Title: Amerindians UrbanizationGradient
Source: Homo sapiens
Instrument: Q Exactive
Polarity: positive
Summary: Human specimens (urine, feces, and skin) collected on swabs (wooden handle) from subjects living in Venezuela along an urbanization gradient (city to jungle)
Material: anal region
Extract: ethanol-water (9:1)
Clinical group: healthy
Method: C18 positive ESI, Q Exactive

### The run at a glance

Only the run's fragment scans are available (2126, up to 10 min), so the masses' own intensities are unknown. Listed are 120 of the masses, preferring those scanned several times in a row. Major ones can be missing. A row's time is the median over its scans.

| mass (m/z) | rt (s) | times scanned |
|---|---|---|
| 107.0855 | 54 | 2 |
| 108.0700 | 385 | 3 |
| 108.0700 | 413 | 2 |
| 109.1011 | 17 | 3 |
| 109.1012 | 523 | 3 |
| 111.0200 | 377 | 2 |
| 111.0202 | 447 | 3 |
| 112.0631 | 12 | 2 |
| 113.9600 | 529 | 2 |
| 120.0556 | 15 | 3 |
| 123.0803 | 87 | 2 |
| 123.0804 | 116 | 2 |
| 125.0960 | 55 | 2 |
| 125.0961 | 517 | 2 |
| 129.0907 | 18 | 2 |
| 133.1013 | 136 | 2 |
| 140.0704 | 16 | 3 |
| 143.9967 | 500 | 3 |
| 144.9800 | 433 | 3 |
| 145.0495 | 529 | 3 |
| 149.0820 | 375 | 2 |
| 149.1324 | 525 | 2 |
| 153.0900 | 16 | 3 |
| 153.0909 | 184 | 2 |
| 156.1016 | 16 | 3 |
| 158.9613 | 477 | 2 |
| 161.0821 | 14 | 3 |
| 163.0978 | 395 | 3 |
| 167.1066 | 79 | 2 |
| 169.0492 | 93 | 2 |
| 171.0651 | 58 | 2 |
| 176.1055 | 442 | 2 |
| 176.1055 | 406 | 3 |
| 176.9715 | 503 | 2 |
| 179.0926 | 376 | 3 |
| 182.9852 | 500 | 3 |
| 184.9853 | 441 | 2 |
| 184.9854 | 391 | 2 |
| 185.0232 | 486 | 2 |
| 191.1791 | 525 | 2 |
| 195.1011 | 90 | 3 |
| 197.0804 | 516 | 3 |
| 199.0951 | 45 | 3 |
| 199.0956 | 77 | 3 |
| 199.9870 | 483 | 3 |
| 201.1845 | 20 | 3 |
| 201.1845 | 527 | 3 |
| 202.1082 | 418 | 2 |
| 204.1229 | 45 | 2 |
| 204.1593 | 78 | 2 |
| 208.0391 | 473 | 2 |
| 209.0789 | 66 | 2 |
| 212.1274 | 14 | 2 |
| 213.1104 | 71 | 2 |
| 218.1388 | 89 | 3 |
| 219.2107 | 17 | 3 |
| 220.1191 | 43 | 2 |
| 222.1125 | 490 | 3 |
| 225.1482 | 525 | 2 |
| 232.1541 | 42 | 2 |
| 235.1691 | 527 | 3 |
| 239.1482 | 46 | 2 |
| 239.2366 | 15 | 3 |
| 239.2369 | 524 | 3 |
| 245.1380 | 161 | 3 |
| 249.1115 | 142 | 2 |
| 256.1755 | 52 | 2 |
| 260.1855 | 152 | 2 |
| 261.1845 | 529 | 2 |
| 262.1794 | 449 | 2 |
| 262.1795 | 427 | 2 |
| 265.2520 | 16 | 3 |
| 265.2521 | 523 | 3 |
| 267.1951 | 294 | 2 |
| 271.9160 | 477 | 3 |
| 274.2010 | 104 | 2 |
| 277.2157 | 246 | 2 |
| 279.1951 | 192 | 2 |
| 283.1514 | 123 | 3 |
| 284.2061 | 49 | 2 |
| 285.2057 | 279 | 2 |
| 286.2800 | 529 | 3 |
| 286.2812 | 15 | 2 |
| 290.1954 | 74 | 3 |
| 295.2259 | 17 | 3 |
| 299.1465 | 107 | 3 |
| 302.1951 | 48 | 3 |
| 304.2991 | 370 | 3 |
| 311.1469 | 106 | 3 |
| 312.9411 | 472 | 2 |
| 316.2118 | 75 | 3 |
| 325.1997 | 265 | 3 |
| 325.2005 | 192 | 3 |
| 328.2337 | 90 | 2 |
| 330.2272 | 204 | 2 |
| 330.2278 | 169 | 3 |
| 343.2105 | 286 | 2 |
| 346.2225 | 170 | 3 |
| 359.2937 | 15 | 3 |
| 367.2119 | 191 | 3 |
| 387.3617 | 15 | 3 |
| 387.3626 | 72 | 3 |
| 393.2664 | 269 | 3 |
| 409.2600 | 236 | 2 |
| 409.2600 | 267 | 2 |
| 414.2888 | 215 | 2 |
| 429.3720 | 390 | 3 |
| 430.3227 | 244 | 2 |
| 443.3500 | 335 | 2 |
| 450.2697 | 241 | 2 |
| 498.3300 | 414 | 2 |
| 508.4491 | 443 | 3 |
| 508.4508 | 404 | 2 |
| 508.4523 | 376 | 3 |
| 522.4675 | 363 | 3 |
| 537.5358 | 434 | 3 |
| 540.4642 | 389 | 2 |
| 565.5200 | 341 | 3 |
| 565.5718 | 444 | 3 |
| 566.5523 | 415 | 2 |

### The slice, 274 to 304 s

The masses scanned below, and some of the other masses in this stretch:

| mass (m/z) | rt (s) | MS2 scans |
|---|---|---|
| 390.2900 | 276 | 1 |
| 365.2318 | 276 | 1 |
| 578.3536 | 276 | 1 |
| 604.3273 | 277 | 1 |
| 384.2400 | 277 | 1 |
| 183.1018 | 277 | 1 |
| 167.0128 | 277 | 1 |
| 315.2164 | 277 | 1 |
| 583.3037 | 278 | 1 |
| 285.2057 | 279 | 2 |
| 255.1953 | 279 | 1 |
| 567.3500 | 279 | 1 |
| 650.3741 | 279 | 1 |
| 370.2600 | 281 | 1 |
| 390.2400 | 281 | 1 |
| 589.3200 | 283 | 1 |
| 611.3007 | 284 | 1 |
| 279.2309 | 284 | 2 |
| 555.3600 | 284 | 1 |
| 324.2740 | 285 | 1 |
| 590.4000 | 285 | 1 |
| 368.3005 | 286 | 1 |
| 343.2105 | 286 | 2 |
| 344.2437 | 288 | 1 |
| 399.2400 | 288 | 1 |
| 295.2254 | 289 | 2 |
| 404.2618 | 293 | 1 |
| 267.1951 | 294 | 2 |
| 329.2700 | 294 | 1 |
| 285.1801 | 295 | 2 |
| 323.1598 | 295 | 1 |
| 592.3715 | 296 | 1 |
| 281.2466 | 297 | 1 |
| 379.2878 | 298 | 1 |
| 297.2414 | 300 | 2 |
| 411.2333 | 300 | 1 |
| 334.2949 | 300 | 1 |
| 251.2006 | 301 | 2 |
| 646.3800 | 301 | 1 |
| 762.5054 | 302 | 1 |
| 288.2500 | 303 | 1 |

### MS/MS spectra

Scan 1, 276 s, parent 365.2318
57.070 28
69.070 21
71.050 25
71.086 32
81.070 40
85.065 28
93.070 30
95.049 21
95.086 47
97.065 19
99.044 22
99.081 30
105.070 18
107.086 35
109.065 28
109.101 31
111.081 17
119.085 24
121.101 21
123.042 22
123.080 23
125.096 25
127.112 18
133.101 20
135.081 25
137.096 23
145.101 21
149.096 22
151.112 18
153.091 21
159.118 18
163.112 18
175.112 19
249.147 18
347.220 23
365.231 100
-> Likely formula C21H32O5 ([M+H]+, ion C21H33O5+). This scan alone may not settle the call. Estimated probability 0.78.
Assigned peaks:
- 365.231 C21H33O5+ precursor
- 347.220 C21H31O4+ (H2O lost)
- 249.147 C15H21O3+
- 175.112 C12H15O+
- 163.112 C11H15O+
- 159.118 C12H15+
- 153.091 C9H13O2+
- 151.112 C10H15O+
- 149.096 C10H13O+
- 145.101 C11H13+
- 137.096 C9H13O+
- 127.112 C8H15O+
- 119.085 C9H11+
- 111.081 C7H11O+
- 109.101 C8H13+
- 109.065 C7H9O+
- 107.086 C8H11+
- 105.070 C8H9+
- 99.081 C6H11O+
- 99.044 C5H7O2+
- 97.065 C6H9O+
- 95.086 C7H11+
- 95.049 C6H7O+
- 93.070 C7H9+
- 85.065 C5H9O+
- 81.070 C6H9+
- 71.086 C5H11+
- 71.050 C4H7O+
- 69.070 C5H9+
- 57.070 C4H9+
Ranked candidates for C21H32O5 [M+H]+:
- 6% Pteridic acid A, CCC1C=CC2(OC1C)OC(C(C)C=CC=CC(=O)O)C(C)C(O)C2C
- 5% Galbonolide B, C=C1C=C(C)C(CC)OC(=O)C(C)C(=O)C(O)(CO)CC(C)=CC(C)C1
- 4% Mycinamicin IV aglycone, CCC1OC(=O)C=CC(C)C(O)C(C)CC(C)C(=O)C=CC=CC1CO
- 85% something else

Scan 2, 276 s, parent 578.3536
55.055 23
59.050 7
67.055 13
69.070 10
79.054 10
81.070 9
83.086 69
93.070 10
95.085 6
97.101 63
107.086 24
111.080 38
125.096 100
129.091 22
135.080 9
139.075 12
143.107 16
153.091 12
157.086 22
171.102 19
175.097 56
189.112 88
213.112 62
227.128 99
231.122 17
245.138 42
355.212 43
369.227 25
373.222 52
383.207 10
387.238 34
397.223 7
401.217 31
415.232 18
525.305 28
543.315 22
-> Best ion formula, uncertain: C28H52NO11+.
Assigned peaks:
- 543.315 C28H47O10+ (H2O + NH3 lost)
- 525.305 C28H45O9+ (2 H2O + NH3 lost)
- 415.232 C21H35O8+
- 401.217 C20H33O8+
- 387.238 C20H35O7+
- 373.222 C19H33O7+
- 369.227 C20H33O6+
- 355.212 C19H31O6+
- 245.138 C12H21O5+
- 231.122 C11H19O5+
- 227.128 C12H19O4+
- 213.112 C11H17O4+
- 189.112 C9H17O4+
- 175.097 C8H15O4+
- 171.102 C9H15O3+
- 157.086 C8H13O3+
- 153.091 C9H13O2+
- 143.107 C8H15O2+
- 139.075 C8H11O2+
- 129.091 C7H13O2+
- 111.080 C7H11O+
- 107.086 C8H11+
- 97.101 C7H13+
- 95.085 C7H11+
- 93.070 C7H9+
- 83.086 C6H11+
- 81.070 C6H9+
- 79.054 C6H7+
- 69.070 C5H9+
- 67.055 C5H7+
- 59.050 C3H7O+
- 55.055 C4H7+

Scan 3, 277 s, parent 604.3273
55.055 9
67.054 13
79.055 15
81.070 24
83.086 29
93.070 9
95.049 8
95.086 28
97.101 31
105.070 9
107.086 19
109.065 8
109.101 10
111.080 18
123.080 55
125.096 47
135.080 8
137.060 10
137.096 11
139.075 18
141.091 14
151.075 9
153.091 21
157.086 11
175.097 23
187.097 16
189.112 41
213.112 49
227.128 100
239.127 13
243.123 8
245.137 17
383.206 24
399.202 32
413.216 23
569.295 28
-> By mass alone: 109.101 C8H13+, 107.086 C8H11+, 105.070 C8H9+, 97.101 C7H13+, 95.086 C7H11+, 93.070 C7H9+, 83.086 C6H11+, 81.070 C6H9+, 79.055 C6H7+, 67.054 C5H7+, 55.055 C4H7+.

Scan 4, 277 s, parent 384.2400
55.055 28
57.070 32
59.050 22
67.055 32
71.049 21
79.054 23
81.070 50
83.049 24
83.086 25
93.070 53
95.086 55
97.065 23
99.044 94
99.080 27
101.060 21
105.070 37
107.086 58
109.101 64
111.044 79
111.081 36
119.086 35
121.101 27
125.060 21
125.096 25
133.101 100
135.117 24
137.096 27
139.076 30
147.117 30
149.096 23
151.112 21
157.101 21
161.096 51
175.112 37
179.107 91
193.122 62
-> Best formula C20H30O6 as [M+NH4]+; not identified further.
Assigned peaks:
- 193.122 C12H17O2+
- 179.107 C11H15O2+
- 175.112 C12H15O+
- 161.096 C11H13O+
- 157.101 C12H13+
- 151.112 C10H15O+
- 149.096 C10H13O+
- 147.117 C11H15+
- 139.076 C8H11O2+
- 137.096 C9H13O+
- 135.117 C10H15+
- 125.060 C7H9O2+
- 119.086 C9H11+
- 111.081 C7H11O+
- 111.044 C6H7O2+
- 109.101 C8H13+
- 107.086 C8H11+
- 105.070 C8H9+
- 101.060 C5H9O2+
- 99.080 C6H11O+
- 99.044 C5H7O2+
- 97.065 C6H9O+
- 95.086 C7H11+
- 93.070 C7H9+
- 83.086 C6H11+
- 83.049 C5H7O+
- 81.070 C6H9+
- 79.054 C6H7+
- 71.049 C4H7O+
- 67.055 C5H7+
- 59.050 C3H7O+
- 57.070 C4H9+
- 55.055 C4H7+

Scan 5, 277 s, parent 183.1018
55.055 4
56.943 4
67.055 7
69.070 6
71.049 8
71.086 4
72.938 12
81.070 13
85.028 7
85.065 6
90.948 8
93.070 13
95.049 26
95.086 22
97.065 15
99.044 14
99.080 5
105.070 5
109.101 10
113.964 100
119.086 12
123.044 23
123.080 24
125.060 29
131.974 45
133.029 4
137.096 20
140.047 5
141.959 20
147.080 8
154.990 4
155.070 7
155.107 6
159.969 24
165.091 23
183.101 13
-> Likely formula C10H14O3 ([M+H]+, ion C10H15O3+). Estimated probability 0.80.
Assigned peaks:
- 183.101 C10H15O3+ precursor
- 165.091 C10H13O2+ (H2O lost)
- 155.107 C9H15O2+ (CO lost)
- 155.070 C8H11O3+ (C2H4 lost)
- 147.080 C10H11O+ (2 H2O lost)
- 137.096 C9H13O+ (CH2O2 lost)
- 125.060 C7H9O2+ (C3H6O lost)
- 123.044 C7H7O2+ (C3H8O lost)
- 119.086 C9H11+ (CH2O2 + H2O lost)
- 109.101 C8H13+ (C2H2O3 lost)
- 105.070 C8H9+ (C2H6O3 lost)
- 99.080 C6H11O+ (C4H4O2 lost)
- 99.044 C5H7O2+ (C5H8O lost)
- 97.065 C6H9O+ (C4H6O2 lost)
- 95.086 C7H11+ (C3H4O3 lost)
- 95.049 C6H7O+ (C4H8O2 lost)
- 93.070 C7H9+ (C3H6O3 lost)
- 85.065 C5H9O+ (C5H6O2 lost)
- 85.028 C4H5O2+ (C6H10O lost)
- 81.070 C6H9+
- 71.049 C4H7O+
- 69.070 C5H9+
- 67.055 C5H7+
- 55.055 C4H7+

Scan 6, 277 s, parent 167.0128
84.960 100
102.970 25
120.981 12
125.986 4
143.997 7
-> Likely inorganic or metal-containing ion. Estimated probability 0.80.

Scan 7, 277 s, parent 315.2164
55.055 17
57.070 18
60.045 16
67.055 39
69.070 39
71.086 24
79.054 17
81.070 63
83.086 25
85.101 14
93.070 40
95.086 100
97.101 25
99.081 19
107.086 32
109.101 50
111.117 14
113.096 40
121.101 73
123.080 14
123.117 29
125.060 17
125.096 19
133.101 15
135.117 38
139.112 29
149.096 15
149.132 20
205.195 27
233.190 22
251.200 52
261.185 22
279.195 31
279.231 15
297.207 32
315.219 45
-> Composition C17H31O5+; not identified further. Estimated probability 1.00.
Assigned peaks:
- 315.219 C17H31O5+ precursor
- 297.207 C17H29O4+ (H2O lost)
- 279.195 C17H27O3+ (2 H2O lost)
- 261.185 C17H25O2+ (3 H2O lost)
- 251.200 C16H27O2+ (CH2O2 + H2O lost)
- 233.190 C16H25O+
- 205.195 C15H25+
- 149.132 C11H17+
- 149.096 C10H13O+
- 139.112 C9H15O+
- 135.117 C10H15+
- 125.060 C7H9O2+
- 123.117 C9H15+
- 113.096 C7H13O+
- 111.117 C8H15+
- 109.101 C8H13+
- 107.086 C8H11+
- 99.081 C6H11O+
- 97.101 C7H13+
- 95.086 C7H11+
- 93.070 C7H9+
- 85.101 C6H13+
- 83.086 C6H11+
- 81.070 C6H9+
- 79.054 C6H7+
- 71.086 C5H11+
- 69.070 C5H9+
- 67.055 C5H7+
- 57.070 C4H9+
- 55.055 C4H7+

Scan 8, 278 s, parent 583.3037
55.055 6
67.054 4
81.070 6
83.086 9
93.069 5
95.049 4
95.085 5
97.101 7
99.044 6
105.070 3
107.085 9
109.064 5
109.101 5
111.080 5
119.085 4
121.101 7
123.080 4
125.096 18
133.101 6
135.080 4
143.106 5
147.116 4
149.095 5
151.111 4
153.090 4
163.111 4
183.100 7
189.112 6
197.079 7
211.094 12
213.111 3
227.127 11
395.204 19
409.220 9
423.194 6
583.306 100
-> Best ion formula, uncertain: C28H48NaO11+. Estimated probability 0.57.
Assigned peaks:
- 583.306 C28H48NaO11+ precursor
- 227.127 C12H19O4+
- 211.094 C9H16NaO4+
- 197.079 C8H14NaO4+
- 189.112 C9H17O4+
- 183.100 C8H16NaO3+
- 163.111 C11H15O+
- 153.090 C9H13O2+
- 151.111 C10H15O+
- 149.095 C10H13O+
- 143.106 C8H15O2+
- 119.085 C9H11+
- 111.080 C7H11O+
- 109.101 C8H13+
- 109.064 C7H9O+
- 107.085 C8H11+
- 105.070 C8H9+
- 99.044 C5H7O2+
- 97.101 C7H13+
- 95.085 C7H11+
- 95.049 C6H7O+
- 93.069 C7H9+
- 83.086 C6H11+
- 81.070 C6H9+
- 67.054 C5H7+
- 55.055 C4H7+

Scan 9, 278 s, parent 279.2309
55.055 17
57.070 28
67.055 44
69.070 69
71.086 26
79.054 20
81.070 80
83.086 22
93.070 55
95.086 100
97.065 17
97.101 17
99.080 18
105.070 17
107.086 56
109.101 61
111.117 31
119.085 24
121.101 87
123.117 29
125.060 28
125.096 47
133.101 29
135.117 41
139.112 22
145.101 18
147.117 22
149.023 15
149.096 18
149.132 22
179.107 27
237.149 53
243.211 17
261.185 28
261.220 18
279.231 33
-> Composition C18H31O2+; not identified further. Estimated probability 0.99.
Assigned peaks:
- 279.231 C18H31O2+ precursor
- 261.220 C18H29O+ (H2O lost)
- 243.211 C18H27+ (2 H2O lost)
- 179.107 C11H15O2+
- 149.132 C11H17+
- 149.096 C10H13O+
- 147.117 C11H15+
- 145.101 C11H13+
- 139.112 C9H15O+
- 135.117 C10H15+
- 125.060 C7H9O2+
- 123.117 C9H15+
- 119.085 C9H11+
- 111.117 C8H15+
- 109.101 C8H13+
- 107.086 C8H11+
- 105.070 C8H9+
- 99.080 C6H11O+
- 97.101 C7H13+
- 97.065 C6H9O+
- 95.086 C7H11+
- 93.070 C7H9+
- 83.086 C6H11+
- 81.070 C6H9+
- 79.054 C6H7+
- 71.086 C5H11+
- 69.070 C5H9+
- 67.055 C5H7+
- 57.070 C4H9+
- 55.055 C4H7+

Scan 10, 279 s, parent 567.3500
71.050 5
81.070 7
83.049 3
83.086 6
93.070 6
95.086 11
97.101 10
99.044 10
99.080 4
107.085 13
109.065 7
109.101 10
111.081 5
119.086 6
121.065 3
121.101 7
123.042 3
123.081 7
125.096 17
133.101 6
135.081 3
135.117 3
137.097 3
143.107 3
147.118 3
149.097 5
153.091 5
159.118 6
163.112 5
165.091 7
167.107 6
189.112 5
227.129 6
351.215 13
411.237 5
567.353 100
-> By mass alone: 163.112 C11H15O+, 159.118 C12H15+, 149.097 C10H13O+, 147.118 C11H15+, 143.107 C8H15O2+, 137.097 C9H13O+, 135.117 C10H15+, 119.086 C9H11+, 111.081 C7H11O+, 109.101 C8H13+, 107.085 C8H11+, 97.101 C7H13+, 95.086 C7H11+, 93.070 C7H9+, 83.086 C6H11+, 81.070 C6H9+, 71.050 C4H7O+. Tentative formulas, best first: C31H51O9+ 0.22.

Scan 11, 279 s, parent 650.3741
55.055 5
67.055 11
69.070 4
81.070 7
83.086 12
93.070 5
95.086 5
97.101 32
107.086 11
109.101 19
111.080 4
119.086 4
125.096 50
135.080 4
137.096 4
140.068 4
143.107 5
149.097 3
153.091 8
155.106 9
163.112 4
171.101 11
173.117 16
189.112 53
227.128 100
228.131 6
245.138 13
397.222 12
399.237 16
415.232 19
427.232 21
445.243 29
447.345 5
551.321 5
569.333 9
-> Best ion formula, uncertain: C31H56NO13+.
Assigned peaks:
- 569.333 C30H49O10+
- 551.321 C30H47O9+
- 447.345 C28H47O4+
- 445.243 C22H37O9+
- 427.232 C22H35O8+
- 415.232 C21H35O8+
- 399.237 C21H35O7+
- 397.222 C21H33O7+
- 245.138 C12H21O5+
- 227.128 C12H19O4+
- 189.112 C9H17O4+
- 173.117 C9H17O3+
- 171.101 C9H15O3+
- 155.106 C9H15O2+
- 153.091 C9H13O2+
- 143.107 C8H15O2+
- 137.096 C9H13O+
- 109.101 C8H13+
- 107.086 C8H11+
- 97.101 C7H13+
- 95.086 C7H11+
- 93.070 C7H9+
- 83.086 C6H11+
- 81.070 C6H9+
- 67.055 C5H7+
- 55.055 C4H7+

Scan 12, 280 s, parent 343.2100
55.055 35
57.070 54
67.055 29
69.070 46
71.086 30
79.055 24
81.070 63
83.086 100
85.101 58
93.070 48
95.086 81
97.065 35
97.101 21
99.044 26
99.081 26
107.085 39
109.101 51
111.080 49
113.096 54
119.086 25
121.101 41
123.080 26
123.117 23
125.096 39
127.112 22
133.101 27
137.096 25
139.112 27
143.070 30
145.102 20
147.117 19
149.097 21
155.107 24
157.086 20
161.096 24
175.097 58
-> Best ion formula, uncertain: C18H31O6+. This scan alone may not settle the call. Estimated probability 0.81.
Assigned peaks:
- 175.097 C8H15O4+
- 161.096 C11H13O+
- 157.086 C8H13O3+
- 155.107 C9H15O2+
- 149.097 C10H13O+
- 147.117 C11H15+
- 145.102 C11H13+
- 143.070 C7H11O3+
- 139.112 C9H15O+
- 137.096 C9H13O+
- 127.112 C8H15O+
- 123.117 C9H15+
- 119.086 C9H11+
- 113.096 C7H13O+
- 111.080 C7H11O+
- 109.101 C8H13+
- 107.085 C8H11+
- 99.081 C6H11O+
- 99.044 C5H7O2+
- 97.101 C7H13+
- 97.065 C6H9O+
- 95.086 C7H11+
- 93.070 C7H9+
- 85.101 C6H13+
- 83.086 C6H11+
- 81.070 C6H9+
- 79.055 C6H7+
- 71.086 C5H11+
- 69.070 C5H9+
- 67.055 C5H7+
- 57.070 C4H9+
- 55.055 C4H7+

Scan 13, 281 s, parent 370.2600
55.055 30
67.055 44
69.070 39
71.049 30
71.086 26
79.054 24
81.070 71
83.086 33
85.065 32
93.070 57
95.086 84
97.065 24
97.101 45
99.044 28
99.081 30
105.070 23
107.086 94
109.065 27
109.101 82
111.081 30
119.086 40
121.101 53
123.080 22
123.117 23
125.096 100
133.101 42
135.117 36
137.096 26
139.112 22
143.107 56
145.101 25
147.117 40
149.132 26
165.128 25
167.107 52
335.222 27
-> Best ion formula, uncertain: C20H36NO5+. This scan alone may not settle the call. Estimated probability 0.79.
Assigned peaks:
- 335.222 C20H31O4+ (H2O + NH3 lost)
- 167.107 C10H15O2+
- 165.128 C11H17O+
- 149.132 C11H17+
- 147.117 C11H15+
- 145.101 C11H13+
- 143.107 C8H15O2+
- 139.112 C9H15O+
- 137.096 C9H13O+
- 135.117 C10H15+
- 123.117 C9H15+
- 119.086 C9H11+
- 111.081 C7H11O+
- 109.101 C8H13+
- 109.065 C7H9O+
- 107.086 C8H11+
- 105.070 C8H9+
- 99.081 C6H11O+
- 99.044 C5H7O2+
- 97.101 C7H13+
- 97.065 C6H9O+
- 95.086 C7H11+
- 93.070 C7H9+
- 85.065 C5H9O+
- 83.086 C6H11+
- 81.070 C6H9+
- 79.054 C6H7+
- 71.086 C5H11+
- 71.049 C4H7O+
- 69.070 C5H9+
- 67.055 C5H7+
- 55.055 C4H7+

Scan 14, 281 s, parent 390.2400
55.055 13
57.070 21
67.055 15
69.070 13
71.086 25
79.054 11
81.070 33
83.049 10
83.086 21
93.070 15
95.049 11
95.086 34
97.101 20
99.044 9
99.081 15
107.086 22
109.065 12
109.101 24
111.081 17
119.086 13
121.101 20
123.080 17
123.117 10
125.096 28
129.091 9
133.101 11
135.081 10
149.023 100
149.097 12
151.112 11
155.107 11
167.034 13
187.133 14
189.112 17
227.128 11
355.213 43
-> By mass alone: 149.097 C10H13O+, 123.117 C9H15+, 119.086 C9H11+, 109.101 C8H13+, 107.086 C8H11+, 97.101 C7H13+, 95.086 C7H11+, 93.070 C7H9+, 83.086 C6H11+, 81.070 C6H9+, 79.054 C6H7+, 71.086 C5H11+, 69.070 C5H9+, 67.055 C5H7+, 57.070 C4H9+, 55.055 C4H7+.

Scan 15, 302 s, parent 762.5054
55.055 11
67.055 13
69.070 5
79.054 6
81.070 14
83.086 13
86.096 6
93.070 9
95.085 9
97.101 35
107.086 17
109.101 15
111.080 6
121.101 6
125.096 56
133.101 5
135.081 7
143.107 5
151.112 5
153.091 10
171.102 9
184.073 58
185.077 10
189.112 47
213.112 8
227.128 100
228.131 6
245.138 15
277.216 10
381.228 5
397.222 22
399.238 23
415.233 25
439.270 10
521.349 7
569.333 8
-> Level 4: C43H73NO8P+.
Assigned peaks:
- 277.216 C18H29O2+
- 245.138 C12H21O5+
- 227.128 C12H19O4+
- 213.112 C11H17O4+
- 189.112 C9H17O4+
- 184.073 C5H15NO4P+
- 171.102 C9H15O3+
- 153.091 C9H13O2+
- 151.112 C10H15O+
- 143.107 C8H15O2+
- 111.080 C7H11O+
- 109.101 C8H13+
- 107.086 C8H11+
- 97.101 C7H13+
- 95.085 C7H11+
- 93.070 C7H9+
- 86.096 C5H12N+
- 83.086 C6H11+
- 81.070 C6H9+
- 79.054 C6H7+
- 69.070 C5H9+
- 67.055 C5H7+
- 55.055 C4H7+

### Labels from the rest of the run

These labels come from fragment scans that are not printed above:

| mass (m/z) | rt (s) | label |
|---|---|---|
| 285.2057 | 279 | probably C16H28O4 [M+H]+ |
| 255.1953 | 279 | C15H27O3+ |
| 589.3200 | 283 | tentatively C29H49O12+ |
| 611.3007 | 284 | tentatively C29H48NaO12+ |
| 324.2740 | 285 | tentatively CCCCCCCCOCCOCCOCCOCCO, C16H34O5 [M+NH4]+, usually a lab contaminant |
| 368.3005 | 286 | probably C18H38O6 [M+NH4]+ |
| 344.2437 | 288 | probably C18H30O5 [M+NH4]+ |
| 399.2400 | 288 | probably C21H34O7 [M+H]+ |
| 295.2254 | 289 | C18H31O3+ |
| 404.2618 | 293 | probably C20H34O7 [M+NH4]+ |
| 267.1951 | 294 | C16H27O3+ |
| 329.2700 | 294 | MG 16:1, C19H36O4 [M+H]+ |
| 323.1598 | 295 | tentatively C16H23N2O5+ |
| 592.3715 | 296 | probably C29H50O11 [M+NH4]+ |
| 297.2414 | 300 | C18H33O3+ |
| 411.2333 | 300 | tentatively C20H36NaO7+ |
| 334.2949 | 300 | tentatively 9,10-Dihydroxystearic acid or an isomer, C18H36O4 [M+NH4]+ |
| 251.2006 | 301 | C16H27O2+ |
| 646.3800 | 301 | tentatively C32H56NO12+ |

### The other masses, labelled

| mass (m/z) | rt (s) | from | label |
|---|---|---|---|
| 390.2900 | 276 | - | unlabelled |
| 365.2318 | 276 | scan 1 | probably C21H32O5 [M+H]+ |
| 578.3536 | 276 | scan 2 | tentatively C28H52NO11+ |
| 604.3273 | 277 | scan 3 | unlabelled |
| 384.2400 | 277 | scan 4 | probably C20H30O6 [M+NH4]+ |
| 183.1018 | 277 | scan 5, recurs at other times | probably C10H14O3 [M+H]+ (perhaps background, or a peak's tail) |
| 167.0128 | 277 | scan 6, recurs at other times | probably an inorganic or metal-containing ion (perhaps background, or a peak's tail) |
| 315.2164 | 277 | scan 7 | C17H31O5+ |
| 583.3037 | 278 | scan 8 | tentatively C28H48NaO11+ |
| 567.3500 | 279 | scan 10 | unlabelled |
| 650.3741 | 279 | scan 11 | tentatively C31H56NO13+ |
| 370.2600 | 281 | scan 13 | tentatively C20H36NO5+ |
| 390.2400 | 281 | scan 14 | unlabelled |
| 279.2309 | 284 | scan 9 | C18H31O2+ |
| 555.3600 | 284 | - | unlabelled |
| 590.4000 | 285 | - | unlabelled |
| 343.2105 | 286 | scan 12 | tentatively C18H31O6+ |
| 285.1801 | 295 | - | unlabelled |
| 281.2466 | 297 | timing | probably [M+H-2H2O]+ of the molecule that gives 334.2949 (tentatively 9,10-Dihydroxystearic acid or an isomer) |
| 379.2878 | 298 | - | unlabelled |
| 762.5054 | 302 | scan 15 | C43H73NO8P+ |
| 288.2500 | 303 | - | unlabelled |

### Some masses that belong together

- At 300 s, 2 masses probably come from one molecule, tentatively 9,10-Dihydroxystearic acid or an isomer (C18H36O4): 334.2949 [M+NH4]+ and 281.2466 [M+H-2H2O]+.